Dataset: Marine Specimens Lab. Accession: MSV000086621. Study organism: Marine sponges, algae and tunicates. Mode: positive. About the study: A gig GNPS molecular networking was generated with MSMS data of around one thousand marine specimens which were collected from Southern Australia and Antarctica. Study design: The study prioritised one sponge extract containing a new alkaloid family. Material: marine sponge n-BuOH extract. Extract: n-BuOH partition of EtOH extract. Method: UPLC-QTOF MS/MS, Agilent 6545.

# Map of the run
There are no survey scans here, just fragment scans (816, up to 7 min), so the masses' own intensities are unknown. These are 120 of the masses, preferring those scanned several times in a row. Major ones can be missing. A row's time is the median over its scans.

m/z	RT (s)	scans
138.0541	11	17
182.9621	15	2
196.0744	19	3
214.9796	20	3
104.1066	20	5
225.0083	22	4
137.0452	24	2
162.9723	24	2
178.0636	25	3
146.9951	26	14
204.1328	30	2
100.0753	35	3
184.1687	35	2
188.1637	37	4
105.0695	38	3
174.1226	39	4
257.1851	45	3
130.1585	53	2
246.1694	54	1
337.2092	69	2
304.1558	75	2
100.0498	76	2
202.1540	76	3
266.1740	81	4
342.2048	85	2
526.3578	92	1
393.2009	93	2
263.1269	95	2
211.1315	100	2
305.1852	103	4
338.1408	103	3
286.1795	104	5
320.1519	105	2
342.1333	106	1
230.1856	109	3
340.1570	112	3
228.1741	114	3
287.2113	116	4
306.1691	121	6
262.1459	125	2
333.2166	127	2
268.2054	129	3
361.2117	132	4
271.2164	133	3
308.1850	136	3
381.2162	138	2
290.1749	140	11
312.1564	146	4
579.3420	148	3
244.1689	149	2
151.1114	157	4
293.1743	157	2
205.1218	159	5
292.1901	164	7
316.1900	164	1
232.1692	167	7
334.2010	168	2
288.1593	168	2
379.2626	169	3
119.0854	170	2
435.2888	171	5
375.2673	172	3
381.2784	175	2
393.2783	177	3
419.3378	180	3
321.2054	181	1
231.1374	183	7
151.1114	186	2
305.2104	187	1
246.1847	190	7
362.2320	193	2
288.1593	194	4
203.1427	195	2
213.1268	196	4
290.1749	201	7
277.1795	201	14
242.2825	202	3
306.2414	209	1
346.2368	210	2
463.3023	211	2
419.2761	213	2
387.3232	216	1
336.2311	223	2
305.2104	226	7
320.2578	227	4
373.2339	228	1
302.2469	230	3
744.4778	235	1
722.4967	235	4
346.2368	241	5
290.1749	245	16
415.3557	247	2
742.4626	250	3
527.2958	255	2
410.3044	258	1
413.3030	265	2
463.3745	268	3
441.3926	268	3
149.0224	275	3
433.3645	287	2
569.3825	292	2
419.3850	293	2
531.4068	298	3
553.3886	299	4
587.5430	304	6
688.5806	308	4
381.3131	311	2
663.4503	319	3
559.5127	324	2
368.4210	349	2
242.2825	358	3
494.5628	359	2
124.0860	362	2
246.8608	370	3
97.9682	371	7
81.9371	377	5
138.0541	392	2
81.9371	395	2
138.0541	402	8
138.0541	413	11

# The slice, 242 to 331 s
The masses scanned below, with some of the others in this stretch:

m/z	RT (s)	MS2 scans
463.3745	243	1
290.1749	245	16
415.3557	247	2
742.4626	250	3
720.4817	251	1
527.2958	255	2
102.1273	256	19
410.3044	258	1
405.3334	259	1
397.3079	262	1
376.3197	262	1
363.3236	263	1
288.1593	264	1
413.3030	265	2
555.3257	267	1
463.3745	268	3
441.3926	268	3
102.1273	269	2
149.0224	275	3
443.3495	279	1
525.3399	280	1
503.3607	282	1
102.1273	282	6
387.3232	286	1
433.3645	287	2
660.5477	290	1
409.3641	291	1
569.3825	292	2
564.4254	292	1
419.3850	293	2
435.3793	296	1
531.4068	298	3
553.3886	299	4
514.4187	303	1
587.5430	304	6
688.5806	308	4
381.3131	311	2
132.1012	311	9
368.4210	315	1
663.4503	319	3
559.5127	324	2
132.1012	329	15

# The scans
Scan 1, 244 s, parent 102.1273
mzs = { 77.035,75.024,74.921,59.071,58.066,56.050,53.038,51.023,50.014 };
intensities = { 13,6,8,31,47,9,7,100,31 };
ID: Ion C6H16N+, likely [M+H]+ of C6H15N; structure open.

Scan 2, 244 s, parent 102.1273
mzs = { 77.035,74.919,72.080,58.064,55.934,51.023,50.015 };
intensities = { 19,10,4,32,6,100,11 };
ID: Ion C6H16N+, likely [M+H]+ of C6H15N; structure open.

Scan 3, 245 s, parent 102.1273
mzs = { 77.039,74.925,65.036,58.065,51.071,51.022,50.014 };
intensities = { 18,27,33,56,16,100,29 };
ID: Ion C6H16N+, likely [M+H]+ of C6H15N; structure open.

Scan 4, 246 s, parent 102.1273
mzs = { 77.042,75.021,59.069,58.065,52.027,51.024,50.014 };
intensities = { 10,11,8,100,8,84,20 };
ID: Ion C6H16N+, likely [M+H]+ of C6H15N; structure open.

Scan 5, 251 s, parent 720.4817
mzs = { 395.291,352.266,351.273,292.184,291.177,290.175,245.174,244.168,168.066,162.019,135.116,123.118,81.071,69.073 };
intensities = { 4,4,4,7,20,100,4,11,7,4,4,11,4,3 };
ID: Fragments with one fitting formula: 123.118 C9H15+. Tentative formulas, best first: C37H71NO10P+, score 0.17.

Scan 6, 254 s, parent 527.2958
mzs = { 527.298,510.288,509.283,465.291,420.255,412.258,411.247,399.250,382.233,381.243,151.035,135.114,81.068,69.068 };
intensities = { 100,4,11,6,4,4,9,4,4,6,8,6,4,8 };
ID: Neutral losses: H2O to 509.283, C6H10O4 to 381.243.

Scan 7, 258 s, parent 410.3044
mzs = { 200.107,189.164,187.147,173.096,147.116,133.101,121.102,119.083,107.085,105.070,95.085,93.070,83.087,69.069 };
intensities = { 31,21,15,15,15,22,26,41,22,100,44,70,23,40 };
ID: Best ion formula, uncertain: C27H40NO2+.
Peak formulas, by exact mass: 69.069 C5H9+ | 93.070 C7H9+ | 95.085 C7H11+ | 105.070 C8H9+ | 107.085 C8H11+ | 121.102 C9H13+ | 133.101 C10H13+ | 147.116 C11H15+ | 173.096 C12H13O+ | 187.147 C14H19+ | 189.164 C14H21+ | 200.107 C13H14NO+

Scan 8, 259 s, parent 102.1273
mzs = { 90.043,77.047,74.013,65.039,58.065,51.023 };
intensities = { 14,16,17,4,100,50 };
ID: Ion C6H16N+, likely [M+H]+ of C6H15N; structure open. Class: Organonitrogen compounds.
Peak formulas, by exact mass: 58.065 C3H8N+
Chance of each structure for C6H15N [M+H]+: Triethylamine, CCN(CC)CC, p=43% | 1,3-Dimethylbutylamine, CC(C)CC(C)N, p=9% | N,N-dimethylbutylamine, CCCCN(C)C, p=6% | none of these, p=42%

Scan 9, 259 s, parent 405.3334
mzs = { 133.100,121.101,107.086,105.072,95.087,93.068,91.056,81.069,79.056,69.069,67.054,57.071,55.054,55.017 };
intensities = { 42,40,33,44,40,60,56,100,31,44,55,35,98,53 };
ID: Ion formula C26H45O3+; adduct and structure open.
Peak formulas, by exact mass: 55.017 C3H3O+ | 55.054 C4H7+ | 67.054 C5H7+ | 69.069 C5H9+ | 81.069 C6H9+ | 95.087 C7H11+ | 107.086 C8H11+ | 121.101 C9H13+ | 133.100 C10H13+

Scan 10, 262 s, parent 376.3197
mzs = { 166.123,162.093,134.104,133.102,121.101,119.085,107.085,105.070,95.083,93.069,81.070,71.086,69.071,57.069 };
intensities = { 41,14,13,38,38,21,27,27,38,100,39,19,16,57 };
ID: Best ion formula, uncertain: C24H42NO2+.
Peak formulas, by exact mass: 57.069 C4H9+ | 69.071 C5H9+ | 71.086 C5H11+ | 81.070 C6H9+ | 93.069 C7H9+ | 105.070 C8H9+ | 107.085 C8H11+ | 119.085 C9H11+ | 121.101 C9H13+ | 133.102 C10H13+ | 166.123 C10H16NO+

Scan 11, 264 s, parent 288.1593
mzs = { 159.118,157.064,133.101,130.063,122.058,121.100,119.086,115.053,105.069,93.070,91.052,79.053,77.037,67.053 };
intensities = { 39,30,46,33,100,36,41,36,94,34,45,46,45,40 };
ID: Best ion formula, uncertain: C17H22NO3+.
Peak formulas, by exact mass: 67.053 C5H7+ | 79.053 C6H7+ | 93.070 C7H9+ | 105.069 C8H9+ | 115.053 C9H7+ | 119.086 C9H11+ | 121.100 C9H13+ | 133.101 C10H13+ | 157.064 C11H9O+ | 159.118 C12H15+

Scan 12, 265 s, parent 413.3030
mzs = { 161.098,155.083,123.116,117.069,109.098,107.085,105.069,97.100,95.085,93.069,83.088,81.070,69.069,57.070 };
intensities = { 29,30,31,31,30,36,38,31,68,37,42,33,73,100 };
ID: Best ion formula, uncertain: C27H41O3+.
Peak formulas, by exact mass: 57.070 C4H9+ | 69.069 C5H9+ | 81.070 C6H9+ | 93.069 C7H9+ | 95.085 C7H11+ | 97.100 C7H13+ | 105.069 C8H9+ | 107.085 C8H11+ | 117.069 C9H9+ | 123.116 C9H15+

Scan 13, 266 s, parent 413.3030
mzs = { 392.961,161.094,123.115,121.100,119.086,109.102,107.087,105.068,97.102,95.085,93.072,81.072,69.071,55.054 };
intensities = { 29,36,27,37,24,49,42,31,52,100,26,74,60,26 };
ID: Ion formula C27H41O3+; adduct and structure open.
Peak formulas, by exact mass: 55.054 C4H7+ | 69.071 C5H9+ | 95.085 C7H11+ | 97.102 C7H13+ | 109.102 C8H13+ | 119.086 C9H11+ | 121.100 C9H13+ | 123.115 C9H15+
Chance of each structure for C27H40O3 [M+H]+: Testosterone cypionate, CC12CCC(=O)C=C1CCC1C2CCC2(C)C(OC(=O)CCC3CCCC3)CCC12, p=10% | none of these, p=90%

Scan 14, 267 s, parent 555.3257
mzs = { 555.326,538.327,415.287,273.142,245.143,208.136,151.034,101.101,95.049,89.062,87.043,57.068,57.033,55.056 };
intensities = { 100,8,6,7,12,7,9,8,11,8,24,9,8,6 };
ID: Fragments with one fitting formula: 87.043 C4H7O2+, 57.033 C3H5O+.

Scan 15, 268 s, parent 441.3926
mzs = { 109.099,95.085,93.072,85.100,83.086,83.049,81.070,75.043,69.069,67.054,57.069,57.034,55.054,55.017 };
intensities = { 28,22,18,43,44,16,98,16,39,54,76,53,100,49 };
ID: Likely the lipid MG 24:1 (C27H52O4, [M+H]+).
Peak formulas, by exact mass: 55.017 C3H3O+ | 55.054 C4H7+ | 57.034 C3H5O+ | 57.069 C4H9+ | 67.054 C5H7+ | 69.069 C5H9+ | 75.043 C3H7O2+ | 81.070 C6H9+ | 83.049 C5H7O+ | 83.086 C6H11+ | 85.100 C6H13+ | 95.085 C7H11+

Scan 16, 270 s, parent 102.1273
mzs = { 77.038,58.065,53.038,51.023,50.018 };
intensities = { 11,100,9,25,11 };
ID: Ion C6H16N+, likely [M+H]+ of C6H15N; structure open. Class: Organonitrogen compounds.
Peak formulas, by exact mass: 58.065 C3H8N+
Chance of each structure for C6H15N [M+H]+: Triethylamine, CCN(CC)CC, p=38% | 1,3-Dimethylbutylamine, CC(C)CC(C)N, p=11% | Dipropylamine, CCCNCCC, p=10% | N,N-dimethylbutylamine, CCCCN(C)C, p=7% | none of these, p=34%

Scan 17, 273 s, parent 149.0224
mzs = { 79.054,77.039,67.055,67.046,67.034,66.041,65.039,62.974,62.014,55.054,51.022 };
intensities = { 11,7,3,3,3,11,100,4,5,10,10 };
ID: Ion formula C8H5O3+; adduct and structure open.
Peak formulas, by exact mass: 51.022 C4H3+ | 65.039 C5H5+ | 77.039 C6H5+

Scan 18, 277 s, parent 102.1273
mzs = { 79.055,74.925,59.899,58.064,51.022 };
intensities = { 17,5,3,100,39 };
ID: Ion C6H16N+, likely [M+H]+ of C6H15N; structure open. Class: Organonitrogen compounds.
Peak formulas, by exact mass: 58.064 C3H8N+
Chance of each structure for C6H15N [M+H]+: Triethylamine, CCN(CC)CC, p=38% | 1,3-Dimethylbutylamine, CC(C)CC(C)N, p=10% | Dipropylamine, CCCNCCC, p=10% | N,N-dimethylbutylamine, CCCCN(C)C, p=8% | none of these, p=34%

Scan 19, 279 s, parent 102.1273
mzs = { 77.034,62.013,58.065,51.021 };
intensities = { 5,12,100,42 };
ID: Ion C6H16N+, likely [M+H]+ of C6H15N; structure open. Class: Organonitrogen compounds.
Peak formulas, by exact mass: 58.065 C3H8N+
Chance of each structure for C6H15N [M+H]+: Triethylamine, CCN(CC)CC, p=38% | 1,3-Dimethylbutylamine, CC(C)CC(C)N, p=10% | Dipropylamine, CCCNCCC, p=10% | N,N-dimethylbutylamine, CCCCN(C)C, p=7% | hexylamine, CCCCCCN, p=5% | none of these, p=30%

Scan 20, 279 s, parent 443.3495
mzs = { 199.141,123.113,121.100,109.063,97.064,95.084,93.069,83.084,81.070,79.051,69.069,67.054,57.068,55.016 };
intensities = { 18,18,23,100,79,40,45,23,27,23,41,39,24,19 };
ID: Ion C29H47O3+, likely [M+H]+ of C29H46O3; structure open. Class: Steroids and steroid derivatives.
Peak formulas, by exact mass: 57.068 C4H9+ | 67.054 C5H7+ | 69.069 C5H9+ | 81.070 C6H9+ | 93.069 C7H9+ | 95.084 C7H11+ | 97.064 C6H9O+ | 109.063 C7H9O+ | 121.100 C9H13+
Chance of each structure for C29H46O3 [M+H]+: Testosterone decanoate, CCCCCCCCCC(=O)OC1CCC2C3CCC4=CC(=O)CCC4(C)C3CCC12C, p=46% | CCC(CCC(C)C1CCC2C3CCC4=CC(=O)CCC4(C)C3CCC12C)C(C)C(=O)O, p=3% | CC(C)CCCCCCC(=O)OC1CCC2C3CCC4=CC(=O)CCC4(C)C3CCC12C, p=3% | none of these, p=48%

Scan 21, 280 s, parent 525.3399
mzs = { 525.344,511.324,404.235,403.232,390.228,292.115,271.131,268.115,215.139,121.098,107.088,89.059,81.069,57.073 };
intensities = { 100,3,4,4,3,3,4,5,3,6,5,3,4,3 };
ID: Fragments with one fitting formula: 89.059 C4H9O2+.

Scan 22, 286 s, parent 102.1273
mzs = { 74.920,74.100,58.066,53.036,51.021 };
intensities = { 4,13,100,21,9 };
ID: Ion C6H16N+, likely [M+H]+ of C6H15N; structure open. Class: Organonitrogen compounds.
Peak formulas, by exact mass: 58.066 C3H8N+
Chance of each structure for C6H15N [M+H]+: Triethylamine, CCN(CC)CC, p=38% | hexylamine, CCCCCCN, p=13% | 1,3-Dimethylbutylamine, CC(C)CC(C)N, p=7% | N,N-dimethylbutylamine, CCCCN(C)C, p=6% | none of these, p=36%

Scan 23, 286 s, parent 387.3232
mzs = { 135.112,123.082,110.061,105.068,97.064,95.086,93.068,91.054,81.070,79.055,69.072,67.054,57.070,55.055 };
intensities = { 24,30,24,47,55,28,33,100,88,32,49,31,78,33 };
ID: Best ion formula, uncertain: C26H43O2+.
Peak formulas, by exact mass: 55.055 C4H7+ | 57.070 C4H9+ | 67.054 C5H7+ | 79.055 C6H7+ | 81.070 C6H9+ | 91.054 C7H7+ | 95.086 C7H11+ | 97.064 C6H9O+ | 123.082 C8H11O+

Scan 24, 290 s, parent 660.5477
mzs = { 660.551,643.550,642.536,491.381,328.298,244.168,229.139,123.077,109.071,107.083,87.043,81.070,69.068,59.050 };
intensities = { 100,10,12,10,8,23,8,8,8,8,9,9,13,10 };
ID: Neutral losses: H2O to 642.536. Fragments with one fitting formula: 87.043 C4H7O2+, 69.068 C5H9+, 59.050 C3H7O+.

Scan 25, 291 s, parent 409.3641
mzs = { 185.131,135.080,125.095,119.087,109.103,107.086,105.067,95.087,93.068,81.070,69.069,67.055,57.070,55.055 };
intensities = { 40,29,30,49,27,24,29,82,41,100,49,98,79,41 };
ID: Fragments with one fitting formula: 107.086 C8H11+, 95.087 C7H11+, 81.070 C6H9+, 69.069 C5H9+, 67.055 C5H7+, 57.070 C4H9+, 55.055 C4H7+.

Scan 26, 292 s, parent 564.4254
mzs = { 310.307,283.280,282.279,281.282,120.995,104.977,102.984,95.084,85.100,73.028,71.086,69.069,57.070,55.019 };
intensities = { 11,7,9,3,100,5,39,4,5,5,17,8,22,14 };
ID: Ion C30H62NO6S+, likely [M+NH4]+ of C30H58O6S; structure open.
Peak formulas, by exact mass: 55.019 C3H3O+ | 57.070 C4H9+ | 69.069 C5H9+ | 71.086 C5H11+ | 73.028 C3H5O2+ | 85.100 C6H13+ | 102.984 C3H3O2S+ | 120.995 C3H5O3S+ | 282.279 C18H36NO+ | 310.307 C20H40NO+
Chance of each structure for C30H58O6S [M+NH4]+: Propanoic acid, 3,3'-sulfonylbis-, didodecyl ester, CCCCCCCCCCCCOC(=O)CCS(=O)(=O)CCC(=O)OCCCCCCCCCCCC, p=16% | CCCCCCCCCCC(C)OC(=O)CCS(=O)(=O)CCC(=O)OC(C)CCCCCCCCCC (in silico), p=3% | none of these, p=81%

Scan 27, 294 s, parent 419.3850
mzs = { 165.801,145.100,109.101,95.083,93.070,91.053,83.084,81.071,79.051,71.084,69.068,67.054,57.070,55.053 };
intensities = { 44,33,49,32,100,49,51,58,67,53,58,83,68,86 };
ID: Fragments with one fitting formula: 109.101 C8H13+, 81.071 C6H9+, 57.070 C4H9+, 55.053 C4H7+. Tentative formulas, best first: C28H51O2+, score 0.38.

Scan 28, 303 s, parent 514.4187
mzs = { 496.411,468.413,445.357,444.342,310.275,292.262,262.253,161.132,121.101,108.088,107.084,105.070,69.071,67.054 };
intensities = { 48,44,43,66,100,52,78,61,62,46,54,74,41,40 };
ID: Neutral losses: H2O to 496.411, CH2O2 to 468.413. Fragments with one fitting formula: 105.070 C8H9+, 67.054 C5H7+. Tentative formulas, best first: C28H56N3O5+, score 0.23.

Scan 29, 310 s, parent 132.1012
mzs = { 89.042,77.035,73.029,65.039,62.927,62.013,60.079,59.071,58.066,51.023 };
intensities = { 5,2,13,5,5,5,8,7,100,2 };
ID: Ion formula C6H14NO2+; adduct and structure open.
Peak formulas, by exact mass: 58.066 C3H8N+ | 60.079 C3H10N+ | 65.039 C5H5+ | 73.029 C3H5O2+
Chance of each structure: Beta-alanine betaine, C[N+](C)(C)CCC(=O)[O-] as [M]+, p=26% | Alanine betaine, CC(C(=O)[O-])[N+](C)(C)C as [M+H]+, p=6% | (3-hydroxy-2-oxopropyl)-trimethylazanium, C[N+](C)(C)CC(=O)CO as [M]+, p=6% | (2-methoxy-2-oxoethyl)-trimethylazanium, COC(=O)C[N+](C)(C)C as [M]+, p=4% | none of these, p=58%

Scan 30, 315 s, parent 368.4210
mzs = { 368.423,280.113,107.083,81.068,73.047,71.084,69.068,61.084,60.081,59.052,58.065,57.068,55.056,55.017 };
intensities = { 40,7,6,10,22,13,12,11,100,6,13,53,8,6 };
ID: Likely docosyl(trimethyl)azanium, CCCCCCCCCCCCCCCCCCCCCC[N+](C)(C)C or a close isomer (C25H54N, [M]+). Class: Organonitrogen compounds. A better scan would help confirm this.
Peak formulas, by exact mass: 58.065 C3H8N+ | 60.081 C3H10N+ | 71.084 C5H11+ | 368.423 C25H54N+ precursor

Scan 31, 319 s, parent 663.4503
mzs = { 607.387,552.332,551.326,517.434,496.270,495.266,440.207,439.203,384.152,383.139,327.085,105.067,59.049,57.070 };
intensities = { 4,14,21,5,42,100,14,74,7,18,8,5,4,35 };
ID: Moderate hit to Tris(2,4-di-tert-butylphenyl)phosphate, C(C)(C)(C)c1cc(C(C)(C)C)ccc1OP(=O)(Oc1ccc(C(C)(C)C)cc1C(C)(C)C)Oc1ccc(C(C)(C)C)cc1C(C)(C)C; C42H63O4P as [M+H]+. The formula is firmer than the structure. Belongs to Organic acids and derivatives / Organic phosphoric acids and derivatives.
Peak formulas, by exact mass: 383.139 C22H24O4P+ | 439.203 C26H32O4P+ | 495.266 C30H40O4P+ | 551.326 C34H48O4P+ | 607.387 C38H56O4P+

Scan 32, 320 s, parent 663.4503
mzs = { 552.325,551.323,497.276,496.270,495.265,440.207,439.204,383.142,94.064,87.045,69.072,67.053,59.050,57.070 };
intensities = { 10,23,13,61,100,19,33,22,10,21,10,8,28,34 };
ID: Ion C42H64O4P+, likely [M+H]+ of C42H63O4P; structure open.
Peak formulas, by exact mass: 57.070 C4H9+ | 59.050 C3H7O+ | 67.053 C5H7+ | 383.142 C22H24O4P+ | 439.204 C26H32O4P+ | 495.265 C30H40O4P+ | 551.323 C34H48O4P+

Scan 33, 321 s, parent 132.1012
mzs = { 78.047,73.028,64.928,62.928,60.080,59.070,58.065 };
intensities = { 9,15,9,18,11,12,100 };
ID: Ion formula C6H14NO2+; adduct and structure open.
Peak formulas, by exact mass: 58.065 C3H8N+ | 60.080 C3H10N+ | 73.028 C3H5O2+
Chance of each structure: Beta-alanine betaine, C[N+](C)(C)CCC(=O)[O-] as [M]+, p=26% | Alanine betaine, CC(C(=O)[O-])[N+](C)(C)C as [M+H]+, p=6% | (3-hydroxy-2-oxopropyl)-trimethylazanium, C[N+](C)(C)CC(=O)CO as [M]+, p=6% | (2-methoxy-2-oxoethyl)-trimethylazanium, COC(=O)C[N+](C)(C)C as [M]+, p=4% | none of these, p=58%

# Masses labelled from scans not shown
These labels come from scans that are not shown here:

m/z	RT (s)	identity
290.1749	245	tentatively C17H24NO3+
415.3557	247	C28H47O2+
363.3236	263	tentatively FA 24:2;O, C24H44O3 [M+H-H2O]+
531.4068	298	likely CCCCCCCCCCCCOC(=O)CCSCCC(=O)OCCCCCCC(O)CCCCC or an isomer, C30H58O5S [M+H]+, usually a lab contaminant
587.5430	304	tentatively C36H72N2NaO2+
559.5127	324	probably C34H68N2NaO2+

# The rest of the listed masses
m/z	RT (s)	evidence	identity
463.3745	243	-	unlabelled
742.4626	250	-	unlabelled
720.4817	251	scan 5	unlabelled
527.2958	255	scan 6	unlabelled
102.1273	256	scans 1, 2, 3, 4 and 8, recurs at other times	probably C6H15N [M+H]+ (perhaps background, or a peak's tail)
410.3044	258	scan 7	tentatively C27H40NO2+
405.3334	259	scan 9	C26H45O3+
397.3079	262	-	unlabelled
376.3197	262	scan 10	tentatively C24H42NO2+
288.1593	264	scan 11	tentatively C17H22NO3+
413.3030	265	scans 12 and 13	tentatively C27H41O3+
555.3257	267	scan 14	unlabelled
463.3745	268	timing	probably [M+Na]+ of the molecule that gives 441.3926 (likely MG 24:1)
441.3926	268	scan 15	likely MG 24:1, C27H52O4 [M+H]+
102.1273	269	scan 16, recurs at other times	probably C6H15N [M+H]+ (perhaps background, or a peak's tail)
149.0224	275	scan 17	C8H5O3+
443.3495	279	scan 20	probably C29H46O3 [M+H]+
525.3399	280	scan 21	unlabelled
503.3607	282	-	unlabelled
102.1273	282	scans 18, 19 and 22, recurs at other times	probably C6H15N [M+H]+ (perhaps background, or a peak's tail)
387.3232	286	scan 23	tentatively C26H43O2+
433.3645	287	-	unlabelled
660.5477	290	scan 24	unlabelled
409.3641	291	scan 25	unlabelled
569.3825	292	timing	probably [M+Na]+ of the molecule that gives 564.4254 (C30H58O6S)
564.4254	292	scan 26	probably C30H58O6S [M+NH4]+
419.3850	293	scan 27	unlabelled
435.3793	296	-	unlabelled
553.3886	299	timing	probably [M+Na]+ of the molecule that gives 531.4068 (likely CCCCCCCCCCCCOC(=O)CCSCCC(=O)OCCCCCCC(O)CCCCC or an isomer), usually a lab contaminant
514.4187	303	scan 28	unlabelled
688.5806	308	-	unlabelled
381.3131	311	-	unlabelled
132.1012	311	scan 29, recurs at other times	C6H14NO2+ (perhaps background, or a peak's tail)
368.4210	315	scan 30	likely docosyl(trimethyl)azanium or an isomer, C25H54N [M]+, usually a lab contaminant
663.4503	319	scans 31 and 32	tentatively Tris(2,4-di-tert-butylphenyl)phosphate or an isomer, C42H63O4P [M+H]+, usually a lab contaminant
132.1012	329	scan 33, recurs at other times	C6H14NO2+ (perhaps background, or a peak's tail)

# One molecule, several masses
- At 268 s, 2 masses probably come from one molecule, likely MG 24:1 (C27H52O4): 441.3926 [M+H]+ and 463.3745 [M+Na]+.
- At 292 s, 2 masses probably come from one molecule, C30H58O6S: 564.4254 [M+NH4]+ and 569.3825 [M+Na]+.
- At 298 s, 2 masses probably come from one molecule, likely CCCCCCCCCCCCOC(=O)CCSCCC(=O)OCCCCCCC(O)CCCCC or an isomer (C30H58O5S), usually a lab contaminant: 531.4068 [M+H]+ and 553.3886 [M+Na]+.